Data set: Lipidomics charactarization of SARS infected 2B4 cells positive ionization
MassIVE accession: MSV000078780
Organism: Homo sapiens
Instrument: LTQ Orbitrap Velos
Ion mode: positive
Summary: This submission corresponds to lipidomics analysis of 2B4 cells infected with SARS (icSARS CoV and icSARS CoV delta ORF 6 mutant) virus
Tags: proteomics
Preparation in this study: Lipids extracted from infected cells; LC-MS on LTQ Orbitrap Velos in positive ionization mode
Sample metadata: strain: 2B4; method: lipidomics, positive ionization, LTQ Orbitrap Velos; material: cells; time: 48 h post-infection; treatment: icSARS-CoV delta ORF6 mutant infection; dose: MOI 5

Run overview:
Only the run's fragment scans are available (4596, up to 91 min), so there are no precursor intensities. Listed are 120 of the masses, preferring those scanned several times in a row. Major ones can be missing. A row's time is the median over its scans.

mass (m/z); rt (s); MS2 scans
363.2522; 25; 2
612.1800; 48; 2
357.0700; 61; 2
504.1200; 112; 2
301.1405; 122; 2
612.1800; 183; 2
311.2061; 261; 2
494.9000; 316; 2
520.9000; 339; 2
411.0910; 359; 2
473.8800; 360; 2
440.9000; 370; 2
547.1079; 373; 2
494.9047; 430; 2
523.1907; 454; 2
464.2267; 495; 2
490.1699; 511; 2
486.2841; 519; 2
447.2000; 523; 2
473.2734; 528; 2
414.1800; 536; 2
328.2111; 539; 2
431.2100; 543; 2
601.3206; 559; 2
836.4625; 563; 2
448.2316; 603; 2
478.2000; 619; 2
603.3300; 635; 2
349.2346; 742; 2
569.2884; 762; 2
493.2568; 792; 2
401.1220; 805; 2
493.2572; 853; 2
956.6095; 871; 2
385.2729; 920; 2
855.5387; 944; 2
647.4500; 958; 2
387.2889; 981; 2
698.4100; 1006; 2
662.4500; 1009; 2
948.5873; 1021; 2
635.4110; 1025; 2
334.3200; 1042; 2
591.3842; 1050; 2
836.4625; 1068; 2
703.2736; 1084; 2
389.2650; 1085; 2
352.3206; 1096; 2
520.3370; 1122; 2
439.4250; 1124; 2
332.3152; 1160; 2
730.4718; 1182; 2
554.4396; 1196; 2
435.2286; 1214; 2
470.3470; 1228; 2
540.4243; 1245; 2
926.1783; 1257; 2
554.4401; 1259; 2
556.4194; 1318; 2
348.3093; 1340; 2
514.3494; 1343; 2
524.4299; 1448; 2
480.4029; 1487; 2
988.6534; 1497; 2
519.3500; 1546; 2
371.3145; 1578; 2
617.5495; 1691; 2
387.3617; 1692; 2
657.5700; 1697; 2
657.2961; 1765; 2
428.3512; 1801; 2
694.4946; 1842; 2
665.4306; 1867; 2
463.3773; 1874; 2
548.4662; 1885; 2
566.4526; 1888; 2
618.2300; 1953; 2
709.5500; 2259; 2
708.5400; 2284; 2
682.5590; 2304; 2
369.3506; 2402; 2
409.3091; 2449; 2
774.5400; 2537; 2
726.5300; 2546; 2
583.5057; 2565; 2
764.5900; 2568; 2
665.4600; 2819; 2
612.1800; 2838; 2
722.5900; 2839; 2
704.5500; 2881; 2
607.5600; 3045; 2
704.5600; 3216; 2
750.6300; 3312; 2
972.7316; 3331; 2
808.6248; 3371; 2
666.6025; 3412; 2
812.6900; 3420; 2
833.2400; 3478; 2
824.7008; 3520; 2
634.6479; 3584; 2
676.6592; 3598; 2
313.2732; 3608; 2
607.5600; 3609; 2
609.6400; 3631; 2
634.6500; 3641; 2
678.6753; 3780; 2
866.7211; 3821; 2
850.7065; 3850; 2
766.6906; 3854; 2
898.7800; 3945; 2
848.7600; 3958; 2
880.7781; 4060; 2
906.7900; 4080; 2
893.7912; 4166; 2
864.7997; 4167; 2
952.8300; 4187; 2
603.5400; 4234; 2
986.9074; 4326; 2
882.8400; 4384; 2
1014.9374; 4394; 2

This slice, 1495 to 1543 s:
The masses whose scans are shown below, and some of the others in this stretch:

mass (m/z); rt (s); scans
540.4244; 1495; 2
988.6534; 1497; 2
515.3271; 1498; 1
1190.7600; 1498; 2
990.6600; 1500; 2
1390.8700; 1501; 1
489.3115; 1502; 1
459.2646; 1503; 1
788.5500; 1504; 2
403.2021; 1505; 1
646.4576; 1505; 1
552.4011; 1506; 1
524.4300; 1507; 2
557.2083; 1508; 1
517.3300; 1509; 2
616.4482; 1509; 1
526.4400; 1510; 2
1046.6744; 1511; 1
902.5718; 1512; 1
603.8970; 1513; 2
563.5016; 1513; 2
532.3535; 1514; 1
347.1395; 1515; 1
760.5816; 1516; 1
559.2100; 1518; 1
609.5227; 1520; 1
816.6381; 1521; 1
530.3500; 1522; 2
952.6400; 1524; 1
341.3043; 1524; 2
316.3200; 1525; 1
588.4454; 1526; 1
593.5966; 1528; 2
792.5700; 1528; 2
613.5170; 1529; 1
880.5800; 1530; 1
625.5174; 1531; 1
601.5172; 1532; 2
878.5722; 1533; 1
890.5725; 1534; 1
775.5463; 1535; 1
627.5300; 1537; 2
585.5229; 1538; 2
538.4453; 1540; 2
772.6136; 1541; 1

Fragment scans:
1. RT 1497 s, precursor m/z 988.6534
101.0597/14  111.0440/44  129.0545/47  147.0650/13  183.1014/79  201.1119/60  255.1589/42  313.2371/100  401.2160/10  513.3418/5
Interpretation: Ion formula probably C52H94NO16+. Confidence 0.64.
Peaks: m/z 101.0597 C5H9O2+ | m/z 111.0440 C6H7O2+ | m/z 129.0545 C6H9O3+ | m/z 147.0650 C6H11O4+ | m/z 183.1014 C10H15O3+ | m/z 201.1119 C10H17O4+ | m/z 255.1589 C14H23O4+ | m/z 313.2371 C18H33O4+ | m/z 401.2160 C20H33O8+ | m/z 513.3418 C28H49O8+

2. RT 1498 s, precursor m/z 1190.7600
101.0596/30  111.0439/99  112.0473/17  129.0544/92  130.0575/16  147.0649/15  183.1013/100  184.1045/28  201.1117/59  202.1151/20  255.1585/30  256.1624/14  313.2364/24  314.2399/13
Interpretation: Ion formula probably C63H106N5O16+. The selected precursor is its M+2 isotope peak. Confidence 0.58.

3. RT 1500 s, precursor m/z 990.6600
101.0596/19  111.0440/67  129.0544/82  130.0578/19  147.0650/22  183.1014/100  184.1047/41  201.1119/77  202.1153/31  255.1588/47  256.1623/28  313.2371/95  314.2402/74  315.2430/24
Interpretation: Low-mass fragments fit 129.0544 C6H9O3+, 111.0440 C6H7O2+, 101.0596 C5H9O2+.

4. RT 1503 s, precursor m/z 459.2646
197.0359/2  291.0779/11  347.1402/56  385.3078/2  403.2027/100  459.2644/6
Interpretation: Ion formula probably C27H40O4P+. Confidence 0.54.
Peaks: m/z 291.0779 C15H16O4P+ loss of C12H24 | m/z 347.1402 C19H24O4P+ loss of C8H16 | m/z 403.2027 C23H32O4P+ loss of C4H8 | m/z 459.2644 C27H40O4P+ (precursor)

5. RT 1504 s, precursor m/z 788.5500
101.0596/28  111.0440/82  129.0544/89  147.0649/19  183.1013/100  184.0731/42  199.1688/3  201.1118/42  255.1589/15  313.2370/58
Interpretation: Low-mass fragments fit 129.0544 C6H9O3+, 111.0440 C6H7O2+, 101.0596 C5H9O2+.

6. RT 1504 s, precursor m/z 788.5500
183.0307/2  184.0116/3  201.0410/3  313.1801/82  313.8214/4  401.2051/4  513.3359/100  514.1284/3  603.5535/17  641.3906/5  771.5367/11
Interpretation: Ion formula probably C42H78NO12+. A better scan would help confirm this. Some main peaks are unassigned, so the spectrum may be mixed.

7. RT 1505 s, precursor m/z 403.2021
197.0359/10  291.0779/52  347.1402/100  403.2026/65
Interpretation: Ion formula probably C23H32O4P+. Confidence 0.60.
Peaks: m/z 197.0359 C9H10O3P+ | m/z 291.0779 C15H16O4P+ loss of C8H16 | m/z 347.1402 C19H24O4P+ loss of C4H8 | m/z 403.2026 C23H32O4P+ (precursor)
Candidates for C23H31O4P [M+H]+, with the chance of each: Cc1cc2c(c(C(C)(C)C)c1)OP(=O)(O)Oc1c(cc(C)cc1C(C)(C)C)C2: 31% | something else: 69%

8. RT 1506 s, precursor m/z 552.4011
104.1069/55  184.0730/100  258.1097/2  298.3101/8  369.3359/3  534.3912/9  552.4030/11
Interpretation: Lipid: LPC 20:0 (C28H58NO7P, [M+H]+).
Peaks: m/z 104.1069 C5H14NO+ | m/z 184.0730 C5H15NO4P+ | m/z 298.3101 C19H40NO+ | m/z 534.3912 C28H57NO6P+ loss of H2O | m/z 552.4030 C28H59NO7P+ (precursor)

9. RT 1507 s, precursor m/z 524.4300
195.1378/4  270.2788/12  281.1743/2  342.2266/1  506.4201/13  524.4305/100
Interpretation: Ion formula probably C31H58NO5+. Confidence 0.60.
Peaks: m/z 195.1378 C12H19O2+ | m/z 270.2788 C17H36NO+ | m/z 281.1743 C16H25O4+ | m/z 342.2266 C18H32NO5+ loss of C13H26 | m/z 506.4201 C31H56NO4+ loss of H2O | m/z 524.4305 C31H58NO5+ (precursor)

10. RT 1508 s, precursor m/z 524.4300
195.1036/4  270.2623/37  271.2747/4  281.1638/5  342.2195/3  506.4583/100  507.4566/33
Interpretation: Ion formula probably C31H58NO5+. A better scan would help confirm this. Some main peaks are unassigned, so the spectrum may be mixed.

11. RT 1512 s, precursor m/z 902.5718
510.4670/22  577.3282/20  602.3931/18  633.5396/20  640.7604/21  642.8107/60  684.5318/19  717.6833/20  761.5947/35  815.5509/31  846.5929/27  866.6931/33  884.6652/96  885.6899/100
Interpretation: Ion formula probably C47H85NO13P+. This ion alone may not settle the call.

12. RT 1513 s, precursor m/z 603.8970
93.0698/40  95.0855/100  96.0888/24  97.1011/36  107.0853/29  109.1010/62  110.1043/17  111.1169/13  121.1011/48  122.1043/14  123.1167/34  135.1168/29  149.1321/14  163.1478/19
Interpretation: Low-mass fragments fit 163.1478 C12H19+, 149.1321 C11H17+, 135.1168 C10H15+, 123.1167 C9H15+, 121.1011 C9H13+, 111.1169 C8H15+, 109.1010 C8H13+, 107.0853 C8H11+, 97.1011 C7H13+, 95.0855 C7H11+, 93.0698 C7H9+.

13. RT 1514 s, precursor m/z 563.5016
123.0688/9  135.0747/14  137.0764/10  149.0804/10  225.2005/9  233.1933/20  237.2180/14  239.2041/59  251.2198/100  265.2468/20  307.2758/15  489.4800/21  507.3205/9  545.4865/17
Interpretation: Ion formula C36H67O4+; adduct and structure open. A better scan would help confirm this. Some main peaks are unassigned, so the spectrum may be mixed.

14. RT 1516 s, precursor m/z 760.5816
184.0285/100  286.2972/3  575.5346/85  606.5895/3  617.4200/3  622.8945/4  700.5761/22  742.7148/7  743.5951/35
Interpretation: Ion formula probably C42H83NO8P+. A better scan would help confirm this. Confidence 0.83.
Peaks: m/z 184.0285 C8H9O3P+•

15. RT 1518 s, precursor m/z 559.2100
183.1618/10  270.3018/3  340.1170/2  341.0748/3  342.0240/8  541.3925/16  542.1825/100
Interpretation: Formula candidates: C28H35N2O8S+ 0.43; C25H33F2N2O10+ 0.14; C28H32FN2O9+ 0.10. Mass differences fit NH3 to 542.1825.

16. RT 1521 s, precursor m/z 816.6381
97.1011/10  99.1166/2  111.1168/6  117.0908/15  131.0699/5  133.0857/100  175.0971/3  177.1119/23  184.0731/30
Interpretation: Low-mass fragments fit 133.0857 C6H13O3+, 117.0908 C6H13O2+, 111.1168 C8H15+, 97.1011 C7H13+. Commonly read as 133.0857 (polyethylene glycol unit), though other structures fit.

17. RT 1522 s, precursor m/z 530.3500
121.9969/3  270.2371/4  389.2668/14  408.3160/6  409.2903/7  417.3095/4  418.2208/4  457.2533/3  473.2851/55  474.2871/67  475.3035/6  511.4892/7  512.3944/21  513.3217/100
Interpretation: Ion formula probably C28H52NO6S+. Confidence 0.55.
Peaks: m/z 474.2871 C24H44NO6S+ loss of C4H8 | m/z 513.3217 C28H49O6S+ loss of NH3

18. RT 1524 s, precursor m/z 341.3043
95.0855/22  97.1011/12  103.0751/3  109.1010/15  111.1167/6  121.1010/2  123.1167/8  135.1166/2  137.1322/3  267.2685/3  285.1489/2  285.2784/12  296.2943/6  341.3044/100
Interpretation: Tentatively the lipid MG 18:0 (C21H42O4, [M+H-H2O]+). Confidence 0.62.
Peaks: m/z 95.0855 C7H11+ | m/z 97.1011 C7H13+ | m/z 103.0751 C5H11O2+ | m/z 109.1010 C8H13+ | m/z 111.1167 C8H15+ | m/z 121.1010 C9H13+ | m/z 123.1167 C9H15+ | m/z 135.1166 C10H15+ | m/z 137.1322 C10H17+ | m/z 267.2685 C18H35O+ loss of C3H6O2 | m/z 285.2784 C18H37O2+ loss of C3H4O | m/z 341.3044 C21H41O3+ (precursor)

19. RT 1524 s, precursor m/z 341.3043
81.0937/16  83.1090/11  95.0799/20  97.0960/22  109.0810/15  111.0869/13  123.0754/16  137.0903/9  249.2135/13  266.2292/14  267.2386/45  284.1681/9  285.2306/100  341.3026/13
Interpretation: Ion formula probably C21H41O3+. A better scan would help confirm this. Some main peaks are unassigned, so the spectrum may be mixed.

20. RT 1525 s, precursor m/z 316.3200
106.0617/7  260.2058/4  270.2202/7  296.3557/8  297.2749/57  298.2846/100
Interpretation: Ion formula probably C19H42NO2+.

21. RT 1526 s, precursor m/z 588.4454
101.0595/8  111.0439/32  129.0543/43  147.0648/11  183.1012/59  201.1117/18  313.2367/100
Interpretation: C32H62NO8+; most likely C32H58O8 as [M+NH4]+. No structure assigned. Confidence 0.96.
Peaks: m/z 101.0595 C5H9O2+ | m/z 111.0439 C6H7O2+ | m/z 129.0543 C6H9O3+ | m/z 147.0648 C6H11O4+ | m/z 183.1012 C10H15O3+ | m/z 201.1117 C10H17O4+ | m/z 313.2367 C18H33O4+

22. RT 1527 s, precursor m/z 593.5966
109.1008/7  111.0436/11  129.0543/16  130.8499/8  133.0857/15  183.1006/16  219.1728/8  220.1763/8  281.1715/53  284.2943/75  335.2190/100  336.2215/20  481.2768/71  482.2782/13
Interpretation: Ion formula probably C38H77N2O2+. A better scan would help confirm this.

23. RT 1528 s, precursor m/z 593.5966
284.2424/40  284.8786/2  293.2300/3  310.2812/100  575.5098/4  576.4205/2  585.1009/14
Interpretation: Ion formula probably C38H77N2O2+. A better scan would help confirm this. Some main peaks are unassigned, so the spectrum may be mixed.

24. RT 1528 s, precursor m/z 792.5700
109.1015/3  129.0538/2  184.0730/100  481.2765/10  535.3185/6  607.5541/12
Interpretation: C42H83NO10P+; most likely C42H82NO10P as [M+H]+. No structure assigned. Confidence 0.78.
Peaks: m/z 184.0730 C5H15NO4P+

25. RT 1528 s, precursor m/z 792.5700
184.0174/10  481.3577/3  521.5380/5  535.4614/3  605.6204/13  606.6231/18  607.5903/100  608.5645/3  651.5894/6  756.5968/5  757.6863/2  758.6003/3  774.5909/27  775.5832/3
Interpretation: C42H83NO10P+; most likely C42H82NO10P as [M+H]+. No structure assigned. A better scan would help confirm this. Confidence 0.75.
Peaks: m/z 605.6204 C41H81O2+ loss of CH2NO8P | m/z 651.5894 C41H79O5+ loss of CH4NO5P

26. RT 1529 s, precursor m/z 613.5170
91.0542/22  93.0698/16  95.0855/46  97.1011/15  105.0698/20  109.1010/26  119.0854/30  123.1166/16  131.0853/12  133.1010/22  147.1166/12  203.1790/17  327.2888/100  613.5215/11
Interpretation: Ion formula probably C40H69O4+.
Peaks: m/z 91.0542 C7H7+ | m/z 93.0698 C7H9+ | m/z 95.0855 C7H11+ | m/z 97.1011 C7H13+ | m/z 105.0698 C8H9+ | m/z 109.1010 C8H13+ | m/z 119.0854 C9H11+ | m/z 123.1166 C9H15+ | m/z 131.0853 C10H11+ | m/z 133.1010 C10H13+ | m/z 147.1166 C11H15+ | m/z 203.1790 C15H23+ | m/z 327.2888 C20H39O3+ | m/z 613.5215 C40H69O4+ (precursor)

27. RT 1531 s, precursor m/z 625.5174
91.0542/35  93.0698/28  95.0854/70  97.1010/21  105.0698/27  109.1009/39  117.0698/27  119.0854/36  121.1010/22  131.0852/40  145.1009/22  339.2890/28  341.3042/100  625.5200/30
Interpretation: Ion formula probably C41H69O4+.
Peaks: m/z 91.0542 C7H7+ | m/z 93.0698 C7H9+ | m/z 95.0854 C7H11+ | m/z 97.1010 C7H13+ | m/z 105.0698 C8H9+ | m/z 109.1009 C8H13+ | m/z 117.0698 C9H9+ | m/z 119.0854 C9H11+ | m/z 121.1010 C9H13+ | m/z 131.0852 C10H11+ | m/z 145.1009 C11H13+ | m/z 339.2890 C21H39O3+ | m/z 341.3042 C21H41O3+ | m/z 625.5200 C41H69O4+ (precursor)

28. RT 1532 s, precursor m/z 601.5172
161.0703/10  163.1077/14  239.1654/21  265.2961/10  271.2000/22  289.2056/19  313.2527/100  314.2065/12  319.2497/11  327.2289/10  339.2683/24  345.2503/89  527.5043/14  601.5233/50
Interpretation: Ion formula probably C39H69O4+. Some main peaks are unassigned, so the spectrum may be mixed.

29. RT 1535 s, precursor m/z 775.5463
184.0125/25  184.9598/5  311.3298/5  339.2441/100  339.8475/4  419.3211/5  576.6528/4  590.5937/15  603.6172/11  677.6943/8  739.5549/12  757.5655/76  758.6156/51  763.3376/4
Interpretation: Ion formula probably C42H80O10P+. A better scan would help confirm this.

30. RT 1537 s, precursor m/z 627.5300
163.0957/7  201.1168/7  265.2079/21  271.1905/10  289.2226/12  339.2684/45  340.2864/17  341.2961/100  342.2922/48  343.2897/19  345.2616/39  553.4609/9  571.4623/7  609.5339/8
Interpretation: Ion formula probably C41H71O4+. A better scan would help confirm this. Some main peaks are unassigned, so the spectrum may be mixed.

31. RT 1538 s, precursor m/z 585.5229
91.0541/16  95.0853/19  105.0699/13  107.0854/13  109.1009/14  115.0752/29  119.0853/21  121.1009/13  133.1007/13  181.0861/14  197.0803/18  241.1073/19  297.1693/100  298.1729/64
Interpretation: Low-mass fragments fit 133.1007 C10H13+, 121.1009 C9H13+, 119.0853 C9H11+, 115.0752 C6H11O2+, 109.1009 C8H13+, 107.0854 C8H11+, 105.0699 C8H9+, 95.0853 C7H11+, 91.0541 C7H7+. Commonly read as 91.0541 (benzyl or tropylium), though other structures fit.

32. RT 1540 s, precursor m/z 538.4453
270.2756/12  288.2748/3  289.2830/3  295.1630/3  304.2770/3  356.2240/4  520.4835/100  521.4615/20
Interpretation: Ion formula probably C32H60NO5+. A better scan would help confirm this. Some main peaks are unassigned, so the spectrum may be mixed.

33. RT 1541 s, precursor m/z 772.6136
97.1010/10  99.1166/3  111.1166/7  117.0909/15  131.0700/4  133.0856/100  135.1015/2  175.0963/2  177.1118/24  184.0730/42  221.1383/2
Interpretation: Low-mass fragments fit 117.0909 C6H13O2+, 111.1166 C8H15+, 97.1010 C7H13+.

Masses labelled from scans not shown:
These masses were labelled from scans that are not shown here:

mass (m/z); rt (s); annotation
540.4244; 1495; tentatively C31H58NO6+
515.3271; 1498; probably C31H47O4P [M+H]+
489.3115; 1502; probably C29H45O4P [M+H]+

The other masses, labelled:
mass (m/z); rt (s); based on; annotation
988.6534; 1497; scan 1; tentatively C52H94NO16+
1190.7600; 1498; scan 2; perhaps an isotope peak of C63H106N5O16+
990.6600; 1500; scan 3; unknown
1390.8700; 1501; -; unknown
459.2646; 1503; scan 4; tentatively C27H40O4P+
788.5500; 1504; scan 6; tentatively C42H78NO12+ (the spectrum may be mixed)
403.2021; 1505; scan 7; tentatively C23H32O4P+
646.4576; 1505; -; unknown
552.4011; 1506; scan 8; LPC 20:0, C28H58NO7P [M+H]+
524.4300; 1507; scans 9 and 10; tentatively C31H58NO5+
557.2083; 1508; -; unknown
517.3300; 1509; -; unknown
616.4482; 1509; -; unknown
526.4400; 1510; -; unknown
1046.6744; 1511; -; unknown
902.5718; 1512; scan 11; tentatively C47H85NO13P+
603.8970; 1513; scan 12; unknown
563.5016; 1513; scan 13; probably C36H67O4+ (the spectrum may be mixed)
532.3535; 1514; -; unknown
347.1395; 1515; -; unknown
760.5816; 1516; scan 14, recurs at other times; tentatively C42H83NO8P+ (perhaps background, or a peak's tail)
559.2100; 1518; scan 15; unknown
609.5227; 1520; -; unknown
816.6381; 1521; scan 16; unknown
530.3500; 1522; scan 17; tentatively C28H52NO6S+
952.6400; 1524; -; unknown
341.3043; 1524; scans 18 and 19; tentatively MG 18:0, C21H42O4 [M+H-H2O]+
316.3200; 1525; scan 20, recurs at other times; tentatively C19H42NO2+ (perhaps background, or a peak's tail)
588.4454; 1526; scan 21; probably C32H58O8 [M+NH4]+
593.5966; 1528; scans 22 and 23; tentatively C38H77N2O2+
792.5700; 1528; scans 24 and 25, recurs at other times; probably C42H82NO10P [M+H]+ (perhaps background, or a peak's tail)
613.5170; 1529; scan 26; tentatively C40H69O4+
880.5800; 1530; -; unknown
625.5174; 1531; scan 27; tentatively C41H69O4+
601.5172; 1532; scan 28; tentatively C39H69O4+ (the spectrum may be mixed)
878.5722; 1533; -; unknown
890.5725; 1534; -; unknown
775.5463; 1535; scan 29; tentatively C42H80O10P+
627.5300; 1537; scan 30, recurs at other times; tentatively C41H71O4+ (the spectrum may be mixed) (perhaps background, or a peak's tail)
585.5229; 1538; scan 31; unknown
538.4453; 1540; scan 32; tentatively C32H60NO5+ (the spectrum may be mixed)
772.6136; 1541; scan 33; unknown